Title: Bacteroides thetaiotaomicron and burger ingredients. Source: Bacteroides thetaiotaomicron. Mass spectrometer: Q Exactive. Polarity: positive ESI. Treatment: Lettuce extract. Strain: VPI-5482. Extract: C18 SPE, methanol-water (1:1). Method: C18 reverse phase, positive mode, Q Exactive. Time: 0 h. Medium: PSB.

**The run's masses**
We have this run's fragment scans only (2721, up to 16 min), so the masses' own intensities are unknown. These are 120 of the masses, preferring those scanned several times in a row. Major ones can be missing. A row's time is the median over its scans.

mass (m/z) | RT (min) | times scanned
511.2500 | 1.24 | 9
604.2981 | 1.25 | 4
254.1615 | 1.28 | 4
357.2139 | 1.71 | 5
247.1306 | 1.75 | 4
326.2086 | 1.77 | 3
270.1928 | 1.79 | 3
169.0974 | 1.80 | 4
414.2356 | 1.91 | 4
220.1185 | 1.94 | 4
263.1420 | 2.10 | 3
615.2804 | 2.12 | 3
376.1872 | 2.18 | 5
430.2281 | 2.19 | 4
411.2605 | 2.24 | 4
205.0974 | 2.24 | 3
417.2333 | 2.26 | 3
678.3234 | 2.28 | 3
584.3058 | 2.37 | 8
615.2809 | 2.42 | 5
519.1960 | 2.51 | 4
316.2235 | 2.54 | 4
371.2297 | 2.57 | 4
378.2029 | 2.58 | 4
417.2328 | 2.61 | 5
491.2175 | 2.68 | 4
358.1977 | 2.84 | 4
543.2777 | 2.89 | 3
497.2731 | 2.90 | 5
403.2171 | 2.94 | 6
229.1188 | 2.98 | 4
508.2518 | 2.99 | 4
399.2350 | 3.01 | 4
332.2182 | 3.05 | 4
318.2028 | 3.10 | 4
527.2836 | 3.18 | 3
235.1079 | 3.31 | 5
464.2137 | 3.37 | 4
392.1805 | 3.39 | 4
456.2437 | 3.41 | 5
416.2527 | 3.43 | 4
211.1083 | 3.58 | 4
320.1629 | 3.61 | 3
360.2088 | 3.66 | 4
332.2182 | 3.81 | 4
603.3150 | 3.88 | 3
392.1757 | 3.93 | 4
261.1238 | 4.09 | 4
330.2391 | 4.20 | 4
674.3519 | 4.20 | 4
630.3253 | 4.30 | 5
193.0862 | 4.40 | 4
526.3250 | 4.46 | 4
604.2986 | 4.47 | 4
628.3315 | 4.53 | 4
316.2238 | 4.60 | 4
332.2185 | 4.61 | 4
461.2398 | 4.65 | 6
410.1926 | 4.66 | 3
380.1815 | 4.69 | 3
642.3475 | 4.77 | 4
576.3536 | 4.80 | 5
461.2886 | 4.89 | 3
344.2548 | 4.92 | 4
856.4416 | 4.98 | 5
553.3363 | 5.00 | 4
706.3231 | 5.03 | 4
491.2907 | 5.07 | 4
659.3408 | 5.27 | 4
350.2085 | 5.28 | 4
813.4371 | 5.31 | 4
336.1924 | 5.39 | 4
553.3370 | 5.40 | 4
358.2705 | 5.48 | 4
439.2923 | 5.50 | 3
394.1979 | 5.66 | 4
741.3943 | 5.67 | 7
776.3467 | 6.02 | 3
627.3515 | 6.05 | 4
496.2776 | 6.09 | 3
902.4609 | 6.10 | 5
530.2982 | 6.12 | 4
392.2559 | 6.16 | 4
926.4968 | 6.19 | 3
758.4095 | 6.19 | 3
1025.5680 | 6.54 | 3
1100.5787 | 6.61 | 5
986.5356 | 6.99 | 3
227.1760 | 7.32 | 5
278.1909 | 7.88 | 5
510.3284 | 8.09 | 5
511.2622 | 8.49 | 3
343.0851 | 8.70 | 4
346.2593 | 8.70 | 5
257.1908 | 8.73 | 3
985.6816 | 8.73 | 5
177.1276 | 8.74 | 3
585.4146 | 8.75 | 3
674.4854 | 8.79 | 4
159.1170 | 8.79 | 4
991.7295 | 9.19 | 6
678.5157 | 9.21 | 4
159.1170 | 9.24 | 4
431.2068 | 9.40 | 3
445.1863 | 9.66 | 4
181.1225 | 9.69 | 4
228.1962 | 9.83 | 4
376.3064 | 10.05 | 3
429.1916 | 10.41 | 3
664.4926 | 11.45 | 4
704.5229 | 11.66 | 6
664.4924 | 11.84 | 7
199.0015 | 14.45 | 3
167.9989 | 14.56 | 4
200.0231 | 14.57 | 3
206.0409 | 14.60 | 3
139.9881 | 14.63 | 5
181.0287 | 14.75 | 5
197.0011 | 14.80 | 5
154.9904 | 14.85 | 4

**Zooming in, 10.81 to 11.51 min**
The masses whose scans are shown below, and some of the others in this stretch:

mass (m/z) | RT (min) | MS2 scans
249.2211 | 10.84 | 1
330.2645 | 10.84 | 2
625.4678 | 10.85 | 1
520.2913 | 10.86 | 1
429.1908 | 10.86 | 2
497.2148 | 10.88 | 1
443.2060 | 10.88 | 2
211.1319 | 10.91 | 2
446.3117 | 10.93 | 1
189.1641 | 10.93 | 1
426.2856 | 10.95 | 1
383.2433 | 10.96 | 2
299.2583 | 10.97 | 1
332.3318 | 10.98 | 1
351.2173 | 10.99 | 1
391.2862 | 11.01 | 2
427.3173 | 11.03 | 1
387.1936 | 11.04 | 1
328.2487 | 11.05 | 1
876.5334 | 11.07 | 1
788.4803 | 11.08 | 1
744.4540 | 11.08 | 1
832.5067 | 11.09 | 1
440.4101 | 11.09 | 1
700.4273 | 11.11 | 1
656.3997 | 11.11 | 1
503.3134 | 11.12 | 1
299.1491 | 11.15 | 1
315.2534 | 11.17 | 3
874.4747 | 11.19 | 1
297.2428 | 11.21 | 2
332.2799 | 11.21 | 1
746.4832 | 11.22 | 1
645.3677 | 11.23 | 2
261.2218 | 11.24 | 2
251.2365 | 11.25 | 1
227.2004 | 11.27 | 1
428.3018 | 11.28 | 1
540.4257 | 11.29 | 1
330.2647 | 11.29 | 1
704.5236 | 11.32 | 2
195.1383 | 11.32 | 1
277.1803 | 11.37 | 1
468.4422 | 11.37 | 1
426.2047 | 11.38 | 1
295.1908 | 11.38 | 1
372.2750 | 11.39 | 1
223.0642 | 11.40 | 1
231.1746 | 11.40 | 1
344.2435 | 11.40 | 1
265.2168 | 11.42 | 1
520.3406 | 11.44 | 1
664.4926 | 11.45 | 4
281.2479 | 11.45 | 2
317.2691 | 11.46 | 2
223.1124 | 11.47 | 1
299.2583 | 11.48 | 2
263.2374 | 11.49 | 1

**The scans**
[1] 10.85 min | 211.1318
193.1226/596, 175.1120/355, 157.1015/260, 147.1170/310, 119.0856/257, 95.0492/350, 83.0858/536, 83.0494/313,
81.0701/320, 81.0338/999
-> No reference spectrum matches. Formula: undetermined. Neutral losses: CH2O2 + H2O to 147.1170. Low-mass fragments fit 147.1170 C11H15+, 119.0856 C9H11+, 95.0492 C6H7O+, 83.0858 C6H11+, 83.0494 C5H7O+, 81.0701 C6H9+, 81.0338 C5H5O+.

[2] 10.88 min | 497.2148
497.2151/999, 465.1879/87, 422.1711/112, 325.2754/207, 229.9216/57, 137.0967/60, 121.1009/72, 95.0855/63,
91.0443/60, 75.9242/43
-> Ion formula probably C26H34NaO8+.
Assigned peaks:
95.0855 C7H11+
121.1009 C9H13+
137.0967 C9H13O+
422.1711 C23H27NaO6+•
465.1879 C25H30NaO7+ (CH4O lost)
497.2151 C26H34NaO8+ precursor

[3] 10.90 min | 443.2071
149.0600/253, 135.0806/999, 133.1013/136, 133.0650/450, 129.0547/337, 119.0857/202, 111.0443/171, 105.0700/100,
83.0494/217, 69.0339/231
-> Ion formula probably C25H31O7+.
Assigned peaks:
69.0339 C4H5O+
83.0494 C5H7O+
105.0700 C8H9+
111.0443 C6H7O2+
119.0857 C9H11+
129.0547 C6H9O3+
133.0650 C9H9O+
133.1013 C10H13+
135.0806 C9H11O+
149.0600 C9H9O2+

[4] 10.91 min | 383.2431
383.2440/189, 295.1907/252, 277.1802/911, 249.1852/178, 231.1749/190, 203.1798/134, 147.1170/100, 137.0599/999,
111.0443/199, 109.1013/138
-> Ion C21H35O6+, likely [M+H]+ of C21H34O6; structure open.
Assigned peaks:
109.1013 C8H13+
111.0443 C6H7O2+
137.0599 C8H9O2+
147.1170 C11H15+
203.1798 C15H23+ (C6H12O6 lost)
231.1749 C16H23O+ (C5H12O5 lost)
249.1852 C16H25O2+ (C5H10O4 lost)
277.1802 C17H25O3+ (C4H10O3 lost)
295.1907 C17H27O4+ (C4H8O2 lost)
383.2440 C21H35O6+ precursor

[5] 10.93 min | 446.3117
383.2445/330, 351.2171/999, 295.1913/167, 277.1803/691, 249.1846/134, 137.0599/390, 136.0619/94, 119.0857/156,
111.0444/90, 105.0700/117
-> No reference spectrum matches. Tentative formulas, best first: C23H44NO7+, score 0.34. Low-mass fragments fit 136.0619 C5H6N5+, 119.0857 C9H11+, 111.0444 C6H7O2+, 105.0700 C8H9+.

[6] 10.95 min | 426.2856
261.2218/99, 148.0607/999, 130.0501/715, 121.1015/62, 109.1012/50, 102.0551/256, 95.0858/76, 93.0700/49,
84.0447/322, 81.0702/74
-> Ion C23H40NO6+, likely [M+H]+ of C23H39NO6; structure open.
Assigned peaks:
81.0702 C6H9+
84.0447 C4H6NO+
93.0700 C7H9+
95.0858 C7H11+
102.0551 C4H8NO2+
109.1012 C8H13+
121.1015 C9H13+
130.0501 C5H8NO3+
148.0607 C5H10NO4+
261.2218 C18H29O+ (C5H11NO5 lost)

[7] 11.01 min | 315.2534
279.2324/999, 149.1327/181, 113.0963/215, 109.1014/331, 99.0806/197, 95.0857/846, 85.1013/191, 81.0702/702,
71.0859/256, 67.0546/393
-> Ion C18H35O4+, likely [M+H]+ of C18H34O4; structure open. Class: Fatty Acyls.
Assigned peaks:
67.0546 C5H7+
71.0859 C5H11+
81.0702 C6H9+
85.1013 C6H13+
95.0857 C7H11+
99.0806 C6H11O+
109.1014 C8H13+
113.0963 C7H13O+
149.1327 C11H17+
279.2324 C18H31O2+ (2 H2O lost)

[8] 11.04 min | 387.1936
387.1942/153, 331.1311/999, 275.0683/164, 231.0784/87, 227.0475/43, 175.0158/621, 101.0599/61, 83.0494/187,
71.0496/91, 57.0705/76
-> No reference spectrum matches. Tentative formulas, best first: C19H32O6P+, score 0.51; C24H28NaO3+, score 0.10. Assuming C19H32O6P+: fragment formulas: 331.1311 C15H24O6P+, 275.0683 C11H16O6P+, 231.0784 C10H16O4P+, 227.0475 C10H12O4P+, 175.0158 C6H8O4P+, 101.0599 C5H9O2+, 83.0494 C5H7O+, 71.0496 C4H7O+, 57.0705 C4H9+. Neutral losses: C4H8 to 331.1311.

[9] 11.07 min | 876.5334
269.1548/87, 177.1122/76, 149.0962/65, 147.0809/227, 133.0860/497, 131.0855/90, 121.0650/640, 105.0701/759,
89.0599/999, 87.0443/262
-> Ion C44H78NO16+, likely [M+NH4]+ of C44H74O16; structure open.
Assigned peaks:
87.0443 C4H7O2+
89.0599 C4H9O2+
105.0701 C8H9+
121.0650 C8H9O+
131.0855 C10H11+
133.0860 C6H13O3+
147.0809 C10H11O+
149.0962 C10H13O+
177.1122 C8H17O4+
269.1548 C18H21O2+

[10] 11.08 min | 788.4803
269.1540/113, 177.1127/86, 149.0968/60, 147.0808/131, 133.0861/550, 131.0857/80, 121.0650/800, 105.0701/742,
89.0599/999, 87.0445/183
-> Ion C40H70NO14+, likely [M+NH4]+ of C40H66O14; structure open.
Assigned peaks:
87.0445 C4H7O2+
89.0599 C4H9O2+
105.0701 C8H9+
121.0650 C8H9O+
131.0857 C10H11+
133.0861 C6H13O3+
147.0808 C10H11O+
149.0968 C10H13O+
177.1127 C8H17O4+
269.1540 C18H21O2+

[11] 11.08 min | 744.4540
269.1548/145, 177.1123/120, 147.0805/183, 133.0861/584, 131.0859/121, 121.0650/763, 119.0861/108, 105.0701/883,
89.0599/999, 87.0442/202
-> Ion C38H66NO13+, likely [M+NH4]+ of C38H62O13; structure open.
Assigned peaks:
87.0442 C4H7O2+
89.0599 C4H9O2+
105.0701 C8H9+
119.0861 C9H11+
121.0650 C8H9O+
131.0859 C10H11+
133.0861 C6H13O3+
147.0805 C10H11O+
177.1123 C8H17O4+
269.1548 C18H21O2+

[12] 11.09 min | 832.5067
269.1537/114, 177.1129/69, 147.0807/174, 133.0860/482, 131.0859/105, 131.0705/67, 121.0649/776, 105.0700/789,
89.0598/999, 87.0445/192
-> Ion C42H74NO15+, likely [M+NH4]+ of C42H70O15; structure open.
Assigned peaks:
87.0445 C4H7O2+
89.0598 C4H9O2+
105.0700 C8H9+
121.0649 C8H9O+
131.0705 C6H11O3+
131.0859 C10H11+
133.0860 C6H13O3+
147.0807 C10H11O+
177.1129 C8H17O4+
269.1537 C18H21O2+

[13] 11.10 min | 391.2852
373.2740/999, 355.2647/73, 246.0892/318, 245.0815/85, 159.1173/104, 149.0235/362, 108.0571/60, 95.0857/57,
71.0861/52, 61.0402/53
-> Ion formula probably C24H39O4+.
Assigned peaks:
71.0861 C5H11+
95.0857 C7H11+
149.0235 C8H5O3+
159.1173 C12H15+
355.2647 C24H35O2+ (2 H2O lost)
373.2740 C24H37O3+ (H2O lost)

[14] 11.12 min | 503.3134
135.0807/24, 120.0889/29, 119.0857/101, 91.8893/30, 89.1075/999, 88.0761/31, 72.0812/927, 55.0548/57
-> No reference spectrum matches. Tentative formulas, best first: C28H43N2O6+, score 0.10. Low-mass fragments fit 119.0857 C9H11+, 89.1075 C4H13N2+, 72.0812 C4H10N+, 55.0548 C4H7+.

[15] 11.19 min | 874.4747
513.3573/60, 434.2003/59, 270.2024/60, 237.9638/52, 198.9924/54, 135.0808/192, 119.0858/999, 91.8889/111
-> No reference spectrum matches. Formula: undetermined. Low-mass fragments fit 135.0808 C9H11O+, 119.0858 C9H11+.

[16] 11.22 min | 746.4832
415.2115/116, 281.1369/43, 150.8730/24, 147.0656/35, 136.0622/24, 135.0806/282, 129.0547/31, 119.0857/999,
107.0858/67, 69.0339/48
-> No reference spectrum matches. Formula: undetermined. Low-mass fragments fit 135.0806 C9H11O+, 119.0857 C9H11+, 107.0858 C8H11+.

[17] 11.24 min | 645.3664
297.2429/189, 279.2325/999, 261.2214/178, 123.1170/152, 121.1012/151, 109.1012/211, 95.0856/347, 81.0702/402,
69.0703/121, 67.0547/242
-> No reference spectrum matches. Tentative formulas, best first: C36H53O10+, score 0.11. Low-mass fragments fit 123.1170 C9H15+, 121.1012 C9H13+, 109.1012 C8H13+, 95.0856 C7H11+, 81.0702 C6H9+, 69.0703 C5H9+, 67.0547 C5H7+.

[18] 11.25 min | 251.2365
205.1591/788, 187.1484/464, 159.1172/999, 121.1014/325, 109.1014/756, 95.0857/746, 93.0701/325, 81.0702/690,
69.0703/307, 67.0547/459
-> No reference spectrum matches. Formula: undetermined. Low-mass fragments fit 121.1014 C9H13+, 109.1014 C8H13+, 95.0857 C7H11+, 93.0701 C7H9+, 81.0702 C6H9+, 69.0703 C5H9+, 67.0547 C5H7+.

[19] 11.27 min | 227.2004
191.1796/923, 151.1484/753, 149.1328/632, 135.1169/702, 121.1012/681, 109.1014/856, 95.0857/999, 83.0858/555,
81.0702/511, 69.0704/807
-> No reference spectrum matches. Formula: undetermined. Neutral losses: 2 H2O to 191.1796. Low-mass fragments fit 151.1484 C11H19+, 109.1014 C8H13+, 95.0857 C7H11+, 83.0858 C6H11+, 81.0702 C6H9+, 69.0704 C5H9+.

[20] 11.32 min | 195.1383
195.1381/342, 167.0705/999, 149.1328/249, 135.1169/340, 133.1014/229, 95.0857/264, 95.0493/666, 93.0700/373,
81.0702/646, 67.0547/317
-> Ion formula C12H19O2+; adduct and structure open.
Assigned peaks:
67.0547 C5H7+ (C7H12O2 lost)
81.0702 C6H9+ (C6H10O2 lost)
93.0700 C7H9+ (C5H10O2 lost)
95.0493 C6H7O+ (C6H12O lost)
95.0857 C7H11+ (C5H8O2 lost)
133.1014 C10H13+ (C2H6O2 lost)
135.1169 C10H15+ (C2H4O2 lost)
149.1328 C11H17+ (CH2O2 lost)
195.1381 C12H19O2+ precursor

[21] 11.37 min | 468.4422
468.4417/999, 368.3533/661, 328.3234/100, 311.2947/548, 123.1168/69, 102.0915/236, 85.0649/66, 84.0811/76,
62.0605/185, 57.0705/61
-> [M+H]+ of C29H57NO3; probably CCCCCCCCCCCCCCCCCC(=O)OCCN1C(C)(C)CC(O)CC1(C)C or a near isomer.
Assigned peaks:
57.0705 C4H9+
62.0605 C2H8NO+
84.0811 C5H10N+
85.0649 C5H9O+
102.0915 C5H12NO+
123.1168 C9H15+
311.2947 C20H39O2+ (C9H19NO lost)
368.3533 C23H46NO2+ (C6H12O lost)
468.4417 C29H58NO3+ precursor

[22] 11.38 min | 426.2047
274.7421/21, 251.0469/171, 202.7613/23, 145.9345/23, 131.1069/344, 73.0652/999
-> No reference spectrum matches. Tentative formulas, best first: C21H33NO6P+, score 0.32. Low-mass fragments fit 131.1069 C7H15O2+, 73.0652 C4H9O+.

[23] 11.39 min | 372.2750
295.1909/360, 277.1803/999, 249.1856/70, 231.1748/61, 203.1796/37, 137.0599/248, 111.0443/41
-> Ion formula probably C20H38NO5+.
Assigned peaks:
111.0443 C6H7O2+
137.0599 C8H9O2+
277.1803 C17H25O3+
295.1909 C17H27O4+

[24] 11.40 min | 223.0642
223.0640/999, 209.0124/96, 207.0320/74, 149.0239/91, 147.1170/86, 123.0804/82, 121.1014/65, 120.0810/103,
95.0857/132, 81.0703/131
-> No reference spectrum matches. Formula: undetermined. Low-mass fragments fit 120.0810 C8H10N+, 95.0857 C7H11+, 81.0703 C6H9+.

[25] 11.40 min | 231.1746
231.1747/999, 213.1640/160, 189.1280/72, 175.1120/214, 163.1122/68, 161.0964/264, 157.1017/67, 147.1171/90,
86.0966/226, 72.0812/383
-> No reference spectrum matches. Formula: undetermined. Neutral losses: H2O to 213.1640, C3H6 to 189.1280, C4H8 to 175.1120, C5H8 to 163.1122. Low-mass fragments fit 163.1122 C11H15O+, 157.1017 C12H13+, 147.1171 C11H15+.

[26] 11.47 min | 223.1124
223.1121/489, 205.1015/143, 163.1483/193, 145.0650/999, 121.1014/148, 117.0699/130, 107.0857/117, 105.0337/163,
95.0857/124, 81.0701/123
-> Ion formula probably C16H15O+. The call may need more than this one scan.
Assigned peaks:
81.0701 C6H9+ (C10H6O lost)
105.0337 C7H5O+ (C9H10 lost)
107.0857 C8H11+ (C8H4O lost)
117.0699 C9H9+ (C7H6O lost)
145.0650 C10H9O+ (C6H6 lost)
205.1015 C16H13+ (H2O lost)
223.1121 C16H15O+ precursor

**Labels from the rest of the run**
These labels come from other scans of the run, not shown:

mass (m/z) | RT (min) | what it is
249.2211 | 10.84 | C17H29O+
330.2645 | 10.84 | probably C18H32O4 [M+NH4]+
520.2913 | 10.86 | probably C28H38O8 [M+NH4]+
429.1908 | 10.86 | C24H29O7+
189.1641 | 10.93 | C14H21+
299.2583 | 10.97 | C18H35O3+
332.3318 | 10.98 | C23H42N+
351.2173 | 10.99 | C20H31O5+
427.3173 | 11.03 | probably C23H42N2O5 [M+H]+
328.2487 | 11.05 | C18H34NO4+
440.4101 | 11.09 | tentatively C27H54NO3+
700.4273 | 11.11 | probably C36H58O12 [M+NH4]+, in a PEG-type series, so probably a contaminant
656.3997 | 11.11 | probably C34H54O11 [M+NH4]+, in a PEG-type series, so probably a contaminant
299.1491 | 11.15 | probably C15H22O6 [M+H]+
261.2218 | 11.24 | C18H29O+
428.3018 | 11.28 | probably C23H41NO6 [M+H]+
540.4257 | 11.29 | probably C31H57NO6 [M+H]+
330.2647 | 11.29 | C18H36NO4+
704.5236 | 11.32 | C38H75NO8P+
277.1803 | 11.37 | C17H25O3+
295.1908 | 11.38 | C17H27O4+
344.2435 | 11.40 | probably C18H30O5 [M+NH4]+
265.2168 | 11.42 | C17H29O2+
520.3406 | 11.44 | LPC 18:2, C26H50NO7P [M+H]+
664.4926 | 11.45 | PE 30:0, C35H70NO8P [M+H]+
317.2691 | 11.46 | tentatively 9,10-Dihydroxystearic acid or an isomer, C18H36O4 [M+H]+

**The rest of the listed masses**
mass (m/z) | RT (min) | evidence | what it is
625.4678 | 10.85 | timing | probably [2M+H]+ of the molecule that gives 330.2645 (C18H32O4)
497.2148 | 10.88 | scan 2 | tentatively C26H34NaO8+
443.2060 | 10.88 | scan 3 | tentatively C25H31O7+
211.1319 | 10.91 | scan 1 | unknown
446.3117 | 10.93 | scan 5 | unknown
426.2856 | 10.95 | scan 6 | probably C23H39NO6 [M+H]+
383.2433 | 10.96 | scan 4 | probably C21H34O6 [M+H]+
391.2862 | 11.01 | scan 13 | tentatively C24H39O4+
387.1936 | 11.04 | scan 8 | unknown
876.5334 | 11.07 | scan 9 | probably C44H74O16 [M+NH4]+, in a PEG-type series, so probably a contaminant
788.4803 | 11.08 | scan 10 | probably C40H66O14 [M+NH4]+, in a PEG-type series, so probably a contaminant
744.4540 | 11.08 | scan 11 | probably C38H62O13 [M+NH4]+, in a PEG-type series, so probably a contaminant
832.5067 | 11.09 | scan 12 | probably C42H70O15 [M+NH4]+, in a PEG-type series, so probably a contaminant
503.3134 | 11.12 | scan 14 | unknown
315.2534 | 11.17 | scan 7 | probably C18H34O4 [M+H]+
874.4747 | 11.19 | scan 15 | unknown
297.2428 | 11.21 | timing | probably [M+H-H2O]+ of the molecule that gives 315.2534 (C18H34O4)
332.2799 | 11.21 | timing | probably [M+NH4]+ of the molecule that gives 315.2534 (C18H34O4)
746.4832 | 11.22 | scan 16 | unknown
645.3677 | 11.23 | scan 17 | unknown
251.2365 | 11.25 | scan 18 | unknown
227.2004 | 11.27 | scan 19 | unknown
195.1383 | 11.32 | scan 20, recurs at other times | C12H19O2+ (perhaps background, or a peak's tail)
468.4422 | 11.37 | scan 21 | likely CCCCCCCCCCCCCCCCCC(=O)OCCN1C(C)(C)CC(O)CC1(C)C or an isomer, C29H57NO3 [M+H]+, usually a lab contaminant
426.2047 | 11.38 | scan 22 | unknown
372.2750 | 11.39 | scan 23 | tentatively C20H38NO5+
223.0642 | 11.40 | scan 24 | unknown
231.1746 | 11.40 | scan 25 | unknown
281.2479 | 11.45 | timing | probably [M+H-2H2O]+ of the molecule that gives 317.2691 (tentatively 9,10-Dihydroxystearic acid or an isomer)
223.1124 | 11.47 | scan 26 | tentatively C16H15O+
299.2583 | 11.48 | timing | probably [M+H-H2O]+ of the molecule that gives 317.2691 (tentatively 9,10-Dihydroxystearic acid or an isomer)
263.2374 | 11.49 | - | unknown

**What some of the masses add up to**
- At 10.84 min, 2 masses probably come from one molecule, C18H32O4: 330.2645 [M+NH4]+ and 625.4678 [2M+H]+.
- At 11.17 min, 3 masses probably come from one molecule, C18H34O4: 315.2534 [M+H]+, 332.2799 [M+NH4]+ and 297.2428 [M+H-H2O]+.
- At 11.46 min, 3 masses probably come from one molecule, tentatively 9,10-Dihydroxystearic acid or an isomer (C18H36O4): 317.2691 [M+H]+, 299.2583 [M+H-H2O]+ and 281.2479 [M+H-2H2O]+.